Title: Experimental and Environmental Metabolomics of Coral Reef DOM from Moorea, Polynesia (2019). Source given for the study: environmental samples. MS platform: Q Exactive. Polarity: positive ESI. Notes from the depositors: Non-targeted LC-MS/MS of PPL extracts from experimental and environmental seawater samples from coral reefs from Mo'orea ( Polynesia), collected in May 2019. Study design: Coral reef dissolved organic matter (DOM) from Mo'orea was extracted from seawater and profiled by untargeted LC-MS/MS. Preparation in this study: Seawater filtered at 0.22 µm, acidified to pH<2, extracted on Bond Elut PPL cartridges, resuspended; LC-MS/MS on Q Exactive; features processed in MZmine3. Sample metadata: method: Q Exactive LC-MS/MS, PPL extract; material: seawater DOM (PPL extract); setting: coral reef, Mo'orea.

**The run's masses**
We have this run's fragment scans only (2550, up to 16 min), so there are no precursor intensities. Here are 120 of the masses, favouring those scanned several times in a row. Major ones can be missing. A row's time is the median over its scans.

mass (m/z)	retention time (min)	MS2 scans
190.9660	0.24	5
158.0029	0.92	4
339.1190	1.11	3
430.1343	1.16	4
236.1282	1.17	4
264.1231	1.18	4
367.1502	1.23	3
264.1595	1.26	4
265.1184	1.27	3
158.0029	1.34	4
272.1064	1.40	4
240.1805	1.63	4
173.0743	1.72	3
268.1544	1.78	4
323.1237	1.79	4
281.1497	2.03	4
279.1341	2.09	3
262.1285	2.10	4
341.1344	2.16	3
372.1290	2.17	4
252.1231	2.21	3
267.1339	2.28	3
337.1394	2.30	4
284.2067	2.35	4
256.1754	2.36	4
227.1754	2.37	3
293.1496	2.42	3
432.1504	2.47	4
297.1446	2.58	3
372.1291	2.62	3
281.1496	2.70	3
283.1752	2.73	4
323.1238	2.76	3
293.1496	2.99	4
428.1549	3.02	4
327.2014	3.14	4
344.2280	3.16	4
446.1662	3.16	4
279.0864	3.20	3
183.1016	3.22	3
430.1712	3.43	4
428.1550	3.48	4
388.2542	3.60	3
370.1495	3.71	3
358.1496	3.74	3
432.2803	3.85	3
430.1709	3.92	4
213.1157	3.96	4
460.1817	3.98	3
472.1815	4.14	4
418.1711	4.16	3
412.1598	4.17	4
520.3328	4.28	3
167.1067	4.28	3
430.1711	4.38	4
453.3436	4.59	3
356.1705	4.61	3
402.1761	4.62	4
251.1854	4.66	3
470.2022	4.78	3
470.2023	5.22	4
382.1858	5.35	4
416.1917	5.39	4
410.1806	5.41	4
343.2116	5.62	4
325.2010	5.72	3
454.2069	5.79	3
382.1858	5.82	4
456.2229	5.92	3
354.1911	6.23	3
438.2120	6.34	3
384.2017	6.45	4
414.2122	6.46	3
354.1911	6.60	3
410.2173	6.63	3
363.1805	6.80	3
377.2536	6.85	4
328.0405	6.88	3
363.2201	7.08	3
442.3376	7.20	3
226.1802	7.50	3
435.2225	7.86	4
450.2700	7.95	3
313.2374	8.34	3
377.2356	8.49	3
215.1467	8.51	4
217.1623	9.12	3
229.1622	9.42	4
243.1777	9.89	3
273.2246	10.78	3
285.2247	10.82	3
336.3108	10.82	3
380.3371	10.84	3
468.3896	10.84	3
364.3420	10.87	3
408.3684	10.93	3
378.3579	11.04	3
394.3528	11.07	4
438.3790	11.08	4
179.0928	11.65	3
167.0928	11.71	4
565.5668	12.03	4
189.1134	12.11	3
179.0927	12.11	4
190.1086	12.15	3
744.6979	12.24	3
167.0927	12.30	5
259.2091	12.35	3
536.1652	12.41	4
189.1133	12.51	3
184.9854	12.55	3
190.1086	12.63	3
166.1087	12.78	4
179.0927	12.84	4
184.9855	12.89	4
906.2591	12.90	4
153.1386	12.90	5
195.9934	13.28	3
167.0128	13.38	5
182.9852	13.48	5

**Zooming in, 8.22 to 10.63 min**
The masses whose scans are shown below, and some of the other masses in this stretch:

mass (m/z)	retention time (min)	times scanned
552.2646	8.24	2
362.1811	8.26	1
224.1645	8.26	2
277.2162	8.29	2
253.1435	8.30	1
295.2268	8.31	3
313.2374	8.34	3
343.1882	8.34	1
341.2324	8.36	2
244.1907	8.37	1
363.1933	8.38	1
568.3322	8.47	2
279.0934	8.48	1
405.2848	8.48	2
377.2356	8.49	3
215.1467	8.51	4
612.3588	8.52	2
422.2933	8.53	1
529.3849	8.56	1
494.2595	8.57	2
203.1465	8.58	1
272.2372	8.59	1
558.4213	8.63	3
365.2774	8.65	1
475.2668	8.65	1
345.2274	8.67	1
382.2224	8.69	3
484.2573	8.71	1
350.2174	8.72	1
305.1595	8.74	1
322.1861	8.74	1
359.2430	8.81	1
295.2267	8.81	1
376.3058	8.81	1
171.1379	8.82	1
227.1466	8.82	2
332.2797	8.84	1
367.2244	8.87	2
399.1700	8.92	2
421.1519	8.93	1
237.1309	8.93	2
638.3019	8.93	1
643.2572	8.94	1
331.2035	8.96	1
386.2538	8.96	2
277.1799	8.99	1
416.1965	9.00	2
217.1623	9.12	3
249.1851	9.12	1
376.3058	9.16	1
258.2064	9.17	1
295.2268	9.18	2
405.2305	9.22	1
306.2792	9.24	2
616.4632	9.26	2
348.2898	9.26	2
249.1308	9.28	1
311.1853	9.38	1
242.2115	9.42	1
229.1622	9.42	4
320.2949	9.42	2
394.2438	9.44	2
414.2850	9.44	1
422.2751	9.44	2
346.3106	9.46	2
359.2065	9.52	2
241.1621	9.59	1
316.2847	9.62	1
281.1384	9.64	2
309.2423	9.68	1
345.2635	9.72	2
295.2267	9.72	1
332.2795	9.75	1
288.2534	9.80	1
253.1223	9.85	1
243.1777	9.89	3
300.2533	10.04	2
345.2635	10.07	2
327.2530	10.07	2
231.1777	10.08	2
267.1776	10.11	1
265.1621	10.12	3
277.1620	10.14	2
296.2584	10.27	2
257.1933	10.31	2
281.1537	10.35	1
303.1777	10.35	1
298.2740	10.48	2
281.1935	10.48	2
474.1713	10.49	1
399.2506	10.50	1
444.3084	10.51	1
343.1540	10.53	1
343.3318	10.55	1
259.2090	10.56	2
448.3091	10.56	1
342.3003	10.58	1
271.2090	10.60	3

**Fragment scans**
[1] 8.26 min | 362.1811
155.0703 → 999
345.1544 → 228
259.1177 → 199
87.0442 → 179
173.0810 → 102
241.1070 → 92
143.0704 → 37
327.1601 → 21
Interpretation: [M+NH4]+ of C16H24O8; best candidate, uncertain: CC1CC(=O)OC(C)CC(=O)OC(C)CC(=O)OC(C)CC(=O)O1.
Chance of each structure for C16H24O8 [M+NH4]+:
- CC1CC(=O)OC(C)CC(=O)OC(C)CC(=O)OC(C)CC(=O)O1, p=60%
- not listed, p=40%
Peaks:
- 87.0442 C4H7O2+
- 155.0703 C8H11O3+
- 173.0810 C8H13O4+ loss of C8H15NO4
- 241.1070 C12H17O5+ loss of C4H11NO3
- 259.1177 C12H19O6+ loss of C4H9NO2
- 345.1544 C16H25O8+ loss of NH3

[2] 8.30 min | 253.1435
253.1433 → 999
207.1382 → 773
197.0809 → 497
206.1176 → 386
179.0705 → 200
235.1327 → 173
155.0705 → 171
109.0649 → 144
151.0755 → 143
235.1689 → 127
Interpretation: Likely formula C14H20O4 ([M+H]+, ion C14H21O4+).
Peaks:
- 109.0649 C7H9O+ loss of C7H12O3
- 151.0755 C9H11O2+ loss of C5H10O2
- 155.0705 C8H11O3+ loss of C6H10O
- 179.0705 C10H11O3+ loss of C4H10O
- 197.0809 C10H13O4+ loss of C4H8
- 207.1382 C13H19O2+ loss of CH2O2
- 235.1327 C14H19O3+ loss of H2O
- 253.1433 C14H21O4+ (precursor)

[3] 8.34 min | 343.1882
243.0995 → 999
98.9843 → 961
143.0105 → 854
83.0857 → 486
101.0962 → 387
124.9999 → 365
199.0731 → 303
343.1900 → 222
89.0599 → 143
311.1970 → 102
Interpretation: [M+H]+ of C14H31O7P; best candidate, uncertain: bis(2-butoxyethyl) 2-hydroxyethyl phosphate, CCCCOCCOP(=O)(OCCO)OCCOCCCC.
Chance of each structure for C14H31O7P [M+H]+:
- bis(2-butoxyethyl) 2-hydroxyethyl phosphate, CCCCOCCOP(=O)(OCCO)OCCOCCCC, p=62%
- CCCCOCCOCCOP(=O)(O)OCCOCCCC (in silico), p=5%
- not listed, p=33%
Peaks:
- 83.0857 C6H11+
- 89.0599 C4H9O2+
- 98.9843 H4O4P+
- 101.0962 C6H13O+
- 124.9999 C2H6O4P+
- 143.0105 C2H8O5P+
- 199.0731 C6H16O5P+ loss of C8H16O2
- 243.0995 C8H20O6P+ loss of C6H12O
- 343.1900 C14H32O7P+ (precursor)

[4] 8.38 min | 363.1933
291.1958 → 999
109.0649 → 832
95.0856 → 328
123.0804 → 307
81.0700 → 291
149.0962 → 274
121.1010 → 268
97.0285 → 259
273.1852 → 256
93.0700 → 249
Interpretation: Low-mass fragments fit 149.0962 C10H13O+, 123.0804 C8H11O+, 121.1010 C9H13+, 109.0649 C7H9O+, 97.0285 C5H5O2+, 95.0856 C7H11+, 93.0700 C7H9+, 81.0700 C6H9+. Tentative formulas, best first: C22H28NaO3+, score 0.13; C19H32KO4+, score 0.08. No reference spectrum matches. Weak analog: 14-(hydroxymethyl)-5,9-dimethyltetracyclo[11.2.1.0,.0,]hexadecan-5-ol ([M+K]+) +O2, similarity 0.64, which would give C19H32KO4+.

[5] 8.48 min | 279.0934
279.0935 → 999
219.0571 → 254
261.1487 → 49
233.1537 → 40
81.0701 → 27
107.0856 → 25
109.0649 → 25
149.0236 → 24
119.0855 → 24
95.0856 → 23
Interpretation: Composition C18H16OP+; not identified further.

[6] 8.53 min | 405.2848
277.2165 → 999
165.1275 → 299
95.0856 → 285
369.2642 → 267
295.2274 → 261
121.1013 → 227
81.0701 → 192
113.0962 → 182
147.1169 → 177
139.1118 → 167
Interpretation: A weak lead: MG 18:1;O3, C21H40O7, [M+H]+.
Peaks:
- 81.0701 C6H9+
- 95.0856 C7H11+
- 113.0962 C7H13O+
- 121.1013 C9H13+
- 139.1118 C9H15O+
- 147.1169 C11H15+
- 165.1275 C11H17O+
- 277.2165 C18H29O2+
- 295.2274 C18H31O3+
- 369.2642 C21H37O5+ loss of 2 H2O

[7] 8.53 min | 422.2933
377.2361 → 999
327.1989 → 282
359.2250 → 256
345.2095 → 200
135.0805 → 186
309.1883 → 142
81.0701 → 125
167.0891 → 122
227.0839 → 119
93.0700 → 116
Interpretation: Losses from the precursor: C2H7N to 377.2361. Tentative formulas, best first: C21H44NO5S+, score 0.60. Under C21H44NO5S+: assigned product ions: 377.2361 C19H37O5S+, 359.2250 C19H35O4S+, 345.2095 C18H33O4S+, 327.1989 C18H31O3S+, 309.1883 C18H29O2S+, 167.0891 C10H15S+, 135.0805 C9H11O+, 93.0700 C7H9+, 81.0701 C6H9+. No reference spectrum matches.

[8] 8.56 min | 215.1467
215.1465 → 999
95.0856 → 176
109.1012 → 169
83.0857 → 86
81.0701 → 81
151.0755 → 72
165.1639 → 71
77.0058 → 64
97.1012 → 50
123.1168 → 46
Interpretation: Likely formula C12H22OS ([M+H]+, ion C12H23OS+).
Peaks:
- 77.0058 C2H5OS+ loss of C10H18
- 81.0701 C6H9+ loss of C6H14OS
- 83.0857 C6H11+ loss of C6H12OS
- 95.0856 C7H11+ loss of C5H12OS
- 97.1012 C7H13+ loss of C5H10OS
- 109.1012 C8H13+ loss of C4H10OS
- 123.1168 C9H15+ loss of C3H8OS
- 165.1639 C12H21+ loss of H2OS
- 215.1465 C12H23OS+ (precursor)

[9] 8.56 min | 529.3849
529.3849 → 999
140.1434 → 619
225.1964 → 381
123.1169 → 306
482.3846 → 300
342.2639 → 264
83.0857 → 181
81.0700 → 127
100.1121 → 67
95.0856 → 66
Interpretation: Best ion formula, uncertain: C28H53N2O7+.
Peaks:
- 81.0700 C6H9+
- 83.0857 C6H11+
- 95.0856 C7H11+
- 100.1121 C6H14N+
- 123.1169 C9H15+
- 140.1434 C9H18N+
- 225.1964 C13H25N2O+
- 342.2639 C19H36NO4+ loss of C9H17NO3
- 529.3849 C28H53N2O7+ (precursor)

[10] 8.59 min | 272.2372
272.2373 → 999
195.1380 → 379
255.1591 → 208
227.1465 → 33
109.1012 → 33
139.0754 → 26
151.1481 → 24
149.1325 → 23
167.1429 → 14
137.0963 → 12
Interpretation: Low-mass fragments fit 151.1481 C11H19+, 149.1325 C11H17+, 109.1012 C8H13+. Formula: undetermined. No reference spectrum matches.

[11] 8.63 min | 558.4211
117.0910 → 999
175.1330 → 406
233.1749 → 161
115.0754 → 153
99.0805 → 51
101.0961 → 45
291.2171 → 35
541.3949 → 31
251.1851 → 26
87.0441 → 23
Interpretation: [M+NH4]+ of C27H56O10; best candidate, uncertain: PPG (9), CC(O)COC(C)COC(C)COC(C)COC(C)COC(C)COC(C)COC(C)COC(C)CO.
Chance of each structure for C27H56O10 [M+NH4]+:
- PPG (9), CC(O)COC(C)COC(C)COC(C)COC(C)COC(C)COC(C)COC(C)COC(C)CO, p=67%
- not listed, p=33%
Peaks:
- 99.0805 C6H11O+
- 101.0961 C6H13O+
- 115.0754 C6H11O2+
- 117.0910 C6H13O2+
- 175.1330 C9H19O3+
- 233.1749 C12H25O4+

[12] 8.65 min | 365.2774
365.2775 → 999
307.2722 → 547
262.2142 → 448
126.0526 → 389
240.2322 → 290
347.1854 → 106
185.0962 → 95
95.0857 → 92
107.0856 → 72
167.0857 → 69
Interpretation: Tentatively Lauramidopropyl betaine, CCCCCCCCCCCC(=O)NCCC[N+](C)(C)CC(=O)[O-] or a related isomer (C19H38N2O3, [M+Na]+). This scan alone may not settle the call.
Peaks:
- 95.0857 C7H11+
- 107.0856 C8H11+
- 126.0526 C4H9NNaO2+
- 240.2322 C15H30NO+ loss of C4H8NNaO2
- 262.2142 C15H29NNaO+ loss of C4H9NO2
- 307.2722 C17H36N2NaO+ loss of C2H2O2
- 365.2775 C19H38N2NaO3+ (precursor)

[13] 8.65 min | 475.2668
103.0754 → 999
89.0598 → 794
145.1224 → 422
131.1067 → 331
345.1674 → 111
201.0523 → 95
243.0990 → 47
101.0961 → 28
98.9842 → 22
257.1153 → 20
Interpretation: Likely formula C20H43O10P ([M+H]+, ion C20H44O10P+). This scan alone may not settle the call.
Peaks:
- 89.0598 C4H9O2+
- 103.0754 C5H11O2+
- 131.1067 C7H15O2+
- 145.1224 C8H17O2+
- 201.0523 C5H14O6P+
- 243.0990 C8H20O6P+
- 345.1674 C13H30O8P+ loss of C7H14O2

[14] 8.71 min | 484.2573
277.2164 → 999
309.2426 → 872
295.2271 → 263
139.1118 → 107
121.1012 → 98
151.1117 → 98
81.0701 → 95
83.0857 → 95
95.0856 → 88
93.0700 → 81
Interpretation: Likely formula C21H38O9S ([M+NH4]+, ion C21H42NO9S+).
Peaks:
- 81.0701 C6H9+
- 83.0857 C6H11+
- 93.0700 C7H9+
- 95.0856 C7H11+
- 121.1012 C9H13+
- 139.1118 C9H15O+
- 151.1117 C10H15O+
- 277.2164 C18H29O2+
- 295.2271 C18H31O3+
- 309.2426 C19H33O3+

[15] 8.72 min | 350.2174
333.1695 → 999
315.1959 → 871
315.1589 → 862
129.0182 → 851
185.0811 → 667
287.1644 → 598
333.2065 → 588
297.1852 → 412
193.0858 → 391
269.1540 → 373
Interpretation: Likely formula C16H28O7 ([M+NH4]+, ion C16H32NO7+). This scan alone may not settle the call.
Peaks:
- 129.0182 C5H5O4+
- 185.0811 C9H13O4+

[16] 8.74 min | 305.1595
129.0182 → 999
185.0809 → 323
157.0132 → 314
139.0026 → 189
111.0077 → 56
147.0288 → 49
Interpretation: Tentatively 5-butoxy-3-butoxycarbonyl-3-hydroxy-5-oxopentanoic acid, CCCCOC(=O)CC(O)(CC(=O)O)C(=O)OCCCC or a related isomer (C14H24O7, [M+H]+).
Chance of each structure for C14H24O7 [M+H]+:
- 5-butoxy-3-butoxycarbonyl-3-hydroxy-5-oxopentanoic acid, CCCCOC(=O)CC(O)(CC(=O)O)C(=O)OCCCC, p=31%
- 1,3-Dibutyl citrate, CCCCOC(=O)CC(O)(CC(=O)OCCCC)C(=O)O, p=22%
- CCCCOC(=O)CC(O)(CC(=O)OCC)C(=O)OCC, p=3%
- not listed, p=44%
Peaks:
- 111.0077 C5H3O3+
- 129.0182 C5H5O4+ loss of C9H20O3
- 147.0288 C5H7O5+ loss of C9H18O2
- 157.0132 C6H5O5+
- 185.0809 C9H13O4+ loss of C5H12O3

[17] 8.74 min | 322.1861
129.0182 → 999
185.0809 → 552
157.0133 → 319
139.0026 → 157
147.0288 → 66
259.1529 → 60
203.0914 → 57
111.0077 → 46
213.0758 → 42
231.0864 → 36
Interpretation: Comes out with scan 16, and together they fit one molecule, C14H24O7, as [M+H]+ there and [M+NH4]+ here. From this scan alone: Tentatively 1,3-Dibutyl citrate, CCCCOC(=O)CC(O)(CC(=O)OCCCC)C(=O)O or a related isomer (C14H24O7, [M+NH4]+).
Chance of each structure for C14H24O7 [M+NH4]+:
- 1,3-Dibutyl citrate, CCCCOC(=O)CC(O)(CC(=O)OCCCC)C(=O)O, p=28%
- 5-butoxy-3-butoxycarbonyl-3-hydroxy-5-oxopentanoic acid, CCCCOC(=O)CC(O)(CC(=O)O)C(=O)OCCCC, p=9%
- not listed, p=63%
Peaks:
- 111.0077 C5H3O3+
- 129.0182 C5H5O4+
- 147.0288 C5H7O5+ loss of C9H21NO2
- 157.0133 C6H5O5+
- 203.0914 C9H15O5+ loss of C5H13NO2

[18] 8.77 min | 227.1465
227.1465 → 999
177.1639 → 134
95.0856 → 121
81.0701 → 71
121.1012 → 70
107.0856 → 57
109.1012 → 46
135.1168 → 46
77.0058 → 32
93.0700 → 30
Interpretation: Likely formula C13H22OS ([M+H]+, ion C13H23OS+).
Peaks:
- 77.0058 C2H5OS+ loss of C11H18
- 81.0701 C6H9+ loss of C7H14OS
- 93.0700 C7H9+ loss of C6H14OS
- 95.0856 C7H11+ loss of C6H12OS
- 107.0856 C8H11+ loss of C5H12OS
- 109.1012 C8H13+ loss of C5H10OS
- 121.1012 C9H13+ loss of C4H10OS
- 135.1168 C10H15+ loss of C3H8OS
- 177.1639 C13H21+ loss of H2OS
- 227.1465 C13H23OS+ (precursor)

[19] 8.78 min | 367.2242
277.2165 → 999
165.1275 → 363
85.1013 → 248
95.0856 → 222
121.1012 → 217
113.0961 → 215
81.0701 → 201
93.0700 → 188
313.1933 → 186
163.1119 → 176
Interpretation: Best ion formula, uncertain: C18H36ClO5+.
Peaks:
- 81.0701 C6H9+
- 85.1013 C6H13+
- 93.0700 C7H9+
- 95.0856 C7H11+
- 113.0961 C7H13O+
- 121.1012 C9H13+
- 163.1119 C11H15O+
- 165.1275 C11H17O+
- 277.2165 C18H29O2+
- 313.1933 C18H30ClO2+ loss of 3 H2O

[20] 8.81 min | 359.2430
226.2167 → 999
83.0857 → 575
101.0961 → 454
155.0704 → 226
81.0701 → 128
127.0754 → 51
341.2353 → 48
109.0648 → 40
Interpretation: Likely formula C19H34O6 ([M+H]+, ion C19H35O6+).
Peaks:
- 81.0701 C6H9+
- 83.0857 C6H11+
- 101.0961 C6H13O+
- 109.0648 C7H9O+
- 127.0754 C7H11O2+
- 155.0704 C8H11O3+

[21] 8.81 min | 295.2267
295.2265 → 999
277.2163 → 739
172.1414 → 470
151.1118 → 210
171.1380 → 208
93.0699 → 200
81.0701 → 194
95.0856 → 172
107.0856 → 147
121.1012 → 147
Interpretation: Likely formula C18H30O3 ([M+H]+, ion C18H31O3+).
Peaks:
- 81.0701 C6H9+
- 93.0699 C7H9+
- 95.0856 C7H11+
- 107.0856 C8H11+ loss of C10H20O3
- 121.1012 C9H13+ loss of C9H18O3
- 151.1118 C10H15O+ loss of C8H16O2
- 171.1380 C10H19O2+ loss of C8H12O
- 277.2163 C18H29O2+ loss of H2O
- 295.2265 C18H31O3+ (precursor)

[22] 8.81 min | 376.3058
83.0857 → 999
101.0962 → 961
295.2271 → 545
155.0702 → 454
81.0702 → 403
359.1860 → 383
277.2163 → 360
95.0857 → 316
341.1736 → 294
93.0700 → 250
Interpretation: Best ion formula, uncertain: C20H42NO5+.
Peaks:
- 81.0702 C6H9+
- 83.0857 C6H11+
- 93.0700 C7H9+
- 95.0857 C7H11+
- 101.0962 C6H13O+
- 155.0702 C8H11O3+
- 277.2163 C18H29O2+
- 295.2271 C18H31O3+

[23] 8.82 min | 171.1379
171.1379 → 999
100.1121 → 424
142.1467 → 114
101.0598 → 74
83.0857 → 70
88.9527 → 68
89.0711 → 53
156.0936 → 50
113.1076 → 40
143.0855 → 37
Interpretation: Likely formula C10H18O2 ([M+H]+, ion C10H19O2+).

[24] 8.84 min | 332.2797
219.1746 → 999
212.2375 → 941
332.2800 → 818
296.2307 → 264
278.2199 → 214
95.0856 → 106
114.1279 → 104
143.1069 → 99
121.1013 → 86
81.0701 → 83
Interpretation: Best ion formula, uncertain: C18H38NO4+.
Peaks:
- 81.0701 C6H9+
- 95.0856 C7H11+
- 121.1013 C9H13+
- 143.1069 C8H15O2+ loss of C10H23NO2
- 212.2375 C14H30N+ loss of C4H8O4
- 219.1746 C15H23O+
- 332.2800 C18H38NO4+ (precursor)

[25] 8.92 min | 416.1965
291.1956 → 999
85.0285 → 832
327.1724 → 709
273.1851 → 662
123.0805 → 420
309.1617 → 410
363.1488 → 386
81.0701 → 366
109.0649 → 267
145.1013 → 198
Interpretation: Low-mass fragments fit 145.1013 C11H13+, 123.0805 C8H11O+, 109.0649 C7H9O+, 85.0285 C4H5O2+, 81.0701 C6H9+. Formula: undetermined. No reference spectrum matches.

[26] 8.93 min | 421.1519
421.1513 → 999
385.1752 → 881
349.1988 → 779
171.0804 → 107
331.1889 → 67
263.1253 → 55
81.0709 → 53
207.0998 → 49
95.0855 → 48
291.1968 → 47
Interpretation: Best ion formula, uncertain: C18H32Cl2NaO5+.

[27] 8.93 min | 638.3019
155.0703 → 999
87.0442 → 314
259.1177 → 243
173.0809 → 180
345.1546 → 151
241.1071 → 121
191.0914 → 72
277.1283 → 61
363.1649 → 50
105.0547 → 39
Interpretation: Likely CC(O)CC(=O)OC(C)CC(=O)OC(C)CC(=O)OC(C)CC(=O)OC(C)CC(=O)OC(C)CC(=O)OC(C)CC(=O)O (C28H44O15, [M+NH4]+).
Chance of each structure for C28H44O15 [M+NH4]+:
- CC(O)CC(=O)OC(C)CC(=O)OC(C)CC(=O)OC(C)CC(=O)OC(C)CC(=O)OC(C)CC(=O)OC(C)CC(=O)O, p=75%
- not listed, p=25%
Peaks:
- 87.0442 C4H7O2+
- 155.0703 C8H11O3+
- 173.0809 C8H13O4+
- 191.0914 C8H15O5+
- 241.1071 C12H17O5+
- 259.1177 C12H19O6+
- 277.1283 C12H21O7+
- 345.1546 C16H25O8+
- 363.1649 C16H27O9+

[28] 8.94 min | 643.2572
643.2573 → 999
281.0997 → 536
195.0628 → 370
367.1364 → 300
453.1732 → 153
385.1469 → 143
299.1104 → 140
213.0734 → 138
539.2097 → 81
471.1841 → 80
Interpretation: Elutes with scan 27, and the two masses fit one molecule, C28H44O15, as [M+NH4]+ there and [M+Na]+ here. Likely CC(O)CC(=O)OC(C)CC(=O)OC(C)CC(=O)OC(C)CC(=O)OC(C)CC(=O)OC(C)CC(=O)OC(C)CC(=O)O (C28H44O15, [M+Na]+). Class: Carboxylic acids and derivatives.
Chance of each structure for C28H44O15 [M+Na]+:
- CC(O)CC(=O)OC(C)CC(=O)OC(C)CC(=O)OC(C)CC(=O)OC(C)CC(=O)OC(C)CC(=O)OC(C)CC(=O)O, p=80%
- not listed, p=20%
Peaks:
- 195.0628 C8H12NaO4+
- 213.0734 C8H14NaO5+
- 281.0997 C12H18NaO6+
- 299.1104 C12H20NaO7+
- 367.1364 C16H24NaO8+
- 385.1469 C16H26NaO9+
- 453.1732 C20H30NaO10+ loss of C8H14O5
- 471.1841 C20H32NaO11+ loss of C8H12O4
- 539.2097 C24H36NaO12+ loss of C4H8O3
- 643.2573 C28H44NaO15+ (precursor)

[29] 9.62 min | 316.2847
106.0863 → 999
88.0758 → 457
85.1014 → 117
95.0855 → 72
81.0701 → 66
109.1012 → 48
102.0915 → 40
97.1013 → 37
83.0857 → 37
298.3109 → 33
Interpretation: Level 3: related to the [M+H]+ ion of Thr-C14:0, CCCCCCCCCCCCCC(=O)NC(C(=O)O)C(C)O, with +H2 -O (-13.9793 Da). Formula C18H37NO3, [M+H]+. Treat the relationship as a lead only.
Peaks:
- 81.0701 C6H9+
- 85.1014 C6H13+
- 88.0758 C4H10NO+
- 95.0855 C7H11+
- 97.1013 C7H13+
- 106.0863 C4H12NO2+
- 109.1012 C8H13+

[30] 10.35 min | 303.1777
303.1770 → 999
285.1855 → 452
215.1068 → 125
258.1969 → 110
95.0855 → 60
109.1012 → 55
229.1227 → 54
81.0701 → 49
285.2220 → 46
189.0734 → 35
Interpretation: Low-mass fragments fit 109.1012 C8H13+, 95.0855 C7H11+, 81.0701 C6H9+. Formula: undetermined. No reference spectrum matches.

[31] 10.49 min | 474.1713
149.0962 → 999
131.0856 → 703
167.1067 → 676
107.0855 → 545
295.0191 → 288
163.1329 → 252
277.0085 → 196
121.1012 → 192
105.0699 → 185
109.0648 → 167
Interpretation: Low-mass fragments fit 167.1067 C10H15O2+, 163.1329 C8H19O3+, 149.0962 C10H13O+, 131.0856 C10H11+, 121.1012 C9H13+, 109.0648 C7H9O+, 107.0855 C8H11+, 105.0699 C8H9+. Formula: undetermined. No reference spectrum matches.

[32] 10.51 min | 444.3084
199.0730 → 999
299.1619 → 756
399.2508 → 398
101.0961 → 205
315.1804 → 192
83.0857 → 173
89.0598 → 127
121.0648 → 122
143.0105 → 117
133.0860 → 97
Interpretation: Likely formula C20H43O7P ([M+NH4]+, ion C20H47NO7P+).
Chance of each structure for C20H43O7P [M+NH4]+:
- CCCCCCOCCOP(=O)(OCCOCCCC)OCCOCCCC (in silico), p=10%
- not listed, p=90%
Peaks:
- 83.0857 C6H11+
- 89.0598 C4H9O2+
- 101.0961 C6H13O+
- 121.0648 C8H9O+
- 133.0860 C6H13O3+
- 143.0105 C2H8O5P+
- 199.0730 C6H16O5P+
- 299.1619 C12H28O6P+ loss of C8H19NO
- 399.2508 C18H40O7P+ loss of C2H7N

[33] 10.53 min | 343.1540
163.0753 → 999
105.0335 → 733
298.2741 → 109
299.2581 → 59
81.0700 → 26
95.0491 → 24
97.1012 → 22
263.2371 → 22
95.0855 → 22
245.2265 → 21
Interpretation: Composition C20H23O5+; not identified further.
Peaks:
- 105.0335 C7H5O+
- 163.0753 C10H11O2+ loss of C10H12O3

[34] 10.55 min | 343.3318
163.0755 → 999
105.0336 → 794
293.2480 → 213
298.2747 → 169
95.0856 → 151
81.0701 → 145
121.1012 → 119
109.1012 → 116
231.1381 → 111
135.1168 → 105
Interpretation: Best ion formula, uncertain: C20H43N2O2+. This spectrum alone may not be enough to confirm it.

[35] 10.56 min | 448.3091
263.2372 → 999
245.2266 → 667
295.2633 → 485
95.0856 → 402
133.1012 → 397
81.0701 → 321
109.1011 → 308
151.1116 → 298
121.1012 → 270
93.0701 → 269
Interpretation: Best ion formula, uncertain: C23H46NO5S+.
Peaks:
- 81.0701 C6H9+
- 93.0701 C7H9+
- 95.0856 C7H11+
- 109.1011 C8H13+
- 121.1012 C9H13+
- 133.1012 C10H13+
- 151.1116 C10H15O+
- 245.2266 C18H29+
- 263.2372 C18H31O+
- 295.2633 C19H35O2+ loss of C4H11NO3S

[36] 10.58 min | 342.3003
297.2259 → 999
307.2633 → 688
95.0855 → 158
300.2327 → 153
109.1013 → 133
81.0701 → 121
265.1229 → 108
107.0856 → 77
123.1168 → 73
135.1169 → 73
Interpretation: Composition C20H40NO3+; not identified further. This scan alone may not settle the call.

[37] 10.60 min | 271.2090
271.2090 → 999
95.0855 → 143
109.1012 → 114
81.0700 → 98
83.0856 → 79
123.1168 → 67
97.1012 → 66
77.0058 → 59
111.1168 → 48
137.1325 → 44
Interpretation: Likely formula C16H30OS ([M+H]+, ion C16H31OS+).
Peaks:
- 77.0058 C2H5OS+ loss of C14H26
- 81.0700 C6H9+ loss of C10H22OS
- 83.0856 C6H11+ loss of C10H20OS
- 95.0855 C7H11+ loss of C9H20OS
- 97.1012 C7H13+ loss of C9H18OS
- 109.1012 C8H13+ loss of C8H18OS
- 111.1168 C8H15+ loss of C8H16OS
- 123.1168 C9H15+ loss of C7H16OS
- 137.1325 C10H17+ loss of C6H14OS
- 271.2090 C16H31OS+ (precursor)

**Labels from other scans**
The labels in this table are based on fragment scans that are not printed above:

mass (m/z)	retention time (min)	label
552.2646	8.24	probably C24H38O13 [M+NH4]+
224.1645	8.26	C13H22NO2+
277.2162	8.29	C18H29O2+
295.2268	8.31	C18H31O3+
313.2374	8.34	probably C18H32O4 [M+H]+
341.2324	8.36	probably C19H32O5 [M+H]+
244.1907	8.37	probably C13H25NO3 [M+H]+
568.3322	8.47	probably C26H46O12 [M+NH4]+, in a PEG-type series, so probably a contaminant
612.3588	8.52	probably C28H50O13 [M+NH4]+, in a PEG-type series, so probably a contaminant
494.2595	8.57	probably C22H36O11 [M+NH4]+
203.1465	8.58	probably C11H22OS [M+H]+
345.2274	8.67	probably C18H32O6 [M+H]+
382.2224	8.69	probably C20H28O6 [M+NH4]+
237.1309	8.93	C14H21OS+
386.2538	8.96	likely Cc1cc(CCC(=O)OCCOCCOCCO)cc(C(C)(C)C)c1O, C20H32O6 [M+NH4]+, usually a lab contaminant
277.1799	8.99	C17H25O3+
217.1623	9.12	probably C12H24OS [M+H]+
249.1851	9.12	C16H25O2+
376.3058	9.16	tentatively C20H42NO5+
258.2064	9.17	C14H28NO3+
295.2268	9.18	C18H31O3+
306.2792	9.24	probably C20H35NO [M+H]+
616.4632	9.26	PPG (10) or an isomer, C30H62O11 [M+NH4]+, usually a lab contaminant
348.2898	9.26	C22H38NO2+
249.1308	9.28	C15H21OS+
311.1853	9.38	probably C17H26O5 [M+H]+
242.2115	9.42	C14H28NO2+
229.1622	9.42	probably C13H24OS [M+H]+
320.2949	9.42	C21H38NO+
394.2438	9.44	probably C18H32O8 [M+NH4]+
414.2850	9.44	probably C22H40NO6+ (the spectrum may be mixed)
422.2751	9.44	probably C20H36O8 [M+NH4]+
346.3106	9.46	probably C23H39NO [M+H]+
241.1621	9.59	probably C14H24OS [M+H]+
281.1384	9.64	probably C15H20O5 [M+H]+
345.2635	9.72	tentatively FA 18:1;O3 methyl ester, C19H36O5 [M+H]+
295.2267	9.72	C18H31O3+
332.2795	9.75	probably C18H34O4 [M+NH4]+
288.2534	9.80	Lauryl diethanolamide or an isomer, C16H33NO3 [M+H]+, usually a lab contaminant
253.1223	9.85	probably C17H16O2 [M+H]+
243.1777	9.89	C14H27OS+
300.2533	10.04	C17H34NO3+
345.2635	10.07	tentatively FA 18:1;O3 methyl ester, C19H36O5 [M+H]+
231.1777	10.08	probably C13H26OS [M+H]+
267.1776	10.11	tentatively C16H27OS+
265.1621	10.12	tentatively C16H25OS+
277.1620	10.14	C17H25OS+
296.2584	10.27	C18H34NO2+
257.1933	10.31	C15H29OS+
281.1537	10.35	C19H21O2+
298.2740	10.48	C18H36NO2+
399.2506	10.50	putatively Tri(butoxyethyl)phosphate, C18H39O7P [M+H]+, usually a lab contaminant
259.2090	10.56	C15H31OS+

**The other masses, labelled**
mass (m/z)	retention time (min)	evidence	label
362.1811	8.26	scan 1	tentatively CC1CC(=O)OC(C)CC(=O)OC(C)CC(=O)OC(C)CC(=O)O1, C16H24O8 [M+NH4]+
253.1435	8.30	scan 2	probably C14H20O4 [M+H]+
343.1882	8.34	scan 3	tentatively bis(2-butoxyethyl) 2-hydroxyethyl phosphate, C14H31O7P [M+H]+, usually a lab contaminant
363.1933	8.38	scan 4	unassigned
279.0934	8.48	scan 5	probably C18H16OP+
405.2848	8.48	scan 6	tentatively MG 18:1;O3, C21H40O7 [M+H]+
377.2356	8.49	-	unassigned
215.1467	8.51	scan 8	probably C12H22OS [M+H]+
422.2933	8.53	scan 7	unassigned
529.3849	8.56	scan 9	tentatively C28H53N2O7+
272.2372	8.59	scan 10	unassigned
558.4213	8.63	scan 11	tentatively PPG (9), C27H56O10 [M+NH4]+, usually a lab contaminant
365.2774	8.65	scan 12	tentatively Lauramidopropyl betaine or an isomer, C19H38N2O3 [M+Na]+, usually a lab contaminant
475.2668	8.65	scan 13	probably C20H43O10P [M+H]+
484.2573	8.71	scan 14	probably C21H38O9S [M+NH4]+
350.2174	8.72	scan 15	probably C16H28O7 [M+NH4]+
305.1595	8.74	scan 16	tentatively 5-butoxy-3-butoxycarbonyl-3-hydroxy-5-oxopentanoic acid or an isomer, C14H24O7 [M+H]+
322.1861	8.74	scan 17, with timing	tentatively 1,3-Dibutyl citrate or an isomer, C14H24O7 [M+NH4]+, usually a lab contaminant, though it may just be [M+NH4]+ of the molecule that gives 305.1595 (C14H24O7)
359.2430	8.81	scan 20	probably C19H34O6 [M+H]+
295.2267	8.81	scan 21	probably C18H30O3 [M+H]+
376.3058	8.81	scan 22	tentatively C20H42NO5+
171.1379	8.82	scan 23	probably C10H18O2 [M+H]+
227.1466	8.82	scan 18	probably C13H22OS [M+H]+
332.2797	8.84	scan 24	tentatively C18H38NO4+
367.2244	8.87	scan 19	tentatively C18H36ClO5+
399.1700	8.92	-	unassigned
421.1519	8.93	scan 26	tentatively C18H32Cl2NaO5+
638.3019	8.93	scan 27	likely CC(O)CC(=O)OC(C)CC(=O)OC(C)CC(=O)OC(C)CC(=O)OC(C)CC(=O)OC(C)CC(=O)OC(C)CC(=O)O, C28H44O15 [M+NH4]+, usually a lab contaminant
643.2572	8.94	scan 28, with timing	probably [M+Na]+ of the molecule that gives 638.3019 (C28H44O15), usually a lab contaminant
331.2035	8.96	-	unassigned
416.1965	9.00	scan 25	unassigned
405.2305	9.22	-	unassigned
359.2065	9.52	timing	probably [M+H-H2O]+ of the molecule that gives 394.2438 (C18H32O8)
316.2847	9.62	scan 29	probably C18H37NO3 [M+H]+
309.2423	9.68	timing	probably [M+H-2H2O]+ of the molecule that gives 345.2635 (tentatively FA 18:1;O3 methyl ester)
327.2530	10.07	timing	probably [M+H-H2O]+ of the molecule that gives 345.2635 (tentatively FA 18:1;O3 methyl ester)
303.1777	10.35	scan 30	unassigned
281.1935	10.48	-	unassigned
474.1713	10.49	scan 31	unassigned
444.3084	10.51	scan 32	probably C20H43O7P [M+NH4]+
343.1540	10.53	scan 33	C20H23O5+
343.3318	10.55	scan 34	tentatively C20H43N2O2+
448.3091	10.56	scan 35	tentatively C23H46NO5S+
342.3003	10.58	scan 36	probably C20H40NO3+
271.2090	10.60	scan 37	probably C16H30OS [M+H]+

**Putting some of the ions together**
- At 8.93 min, 2 masses probably come from one molecule, likely CC(O)CC(=O)OC(C)CC(=O)OC(C)CC(=O)OC(C)CC(=O)OC(C)CC(=O)OC(C)CC(=O)OC(C)CC(=O)O (C28H44O15), usually a lab contaminant: 638.3019 [M+NH4]+ and 643.2572 [M+Na]+.
- At 9.44 min, 2 masses probably come from one molecule, C18H32O8: 394.2438 [M+NH4]+ and 359.2065 [M+H-H2O]+.
- At 9.72 min, 2 masses probably come from one molecule, tentatively FA 18:1;O3 methyl ester (C19H36O5): 345.2635 [M+H]+ and 309.2423 [M+H-2H2O]+.
- At 10.07 min, 2 masses probably come from one molecule, tentatively FA 18:1;O3 methyl ester (C19H36O5): 345.2635 [M+H]+ and 327.2530 [M+H-H2O]+.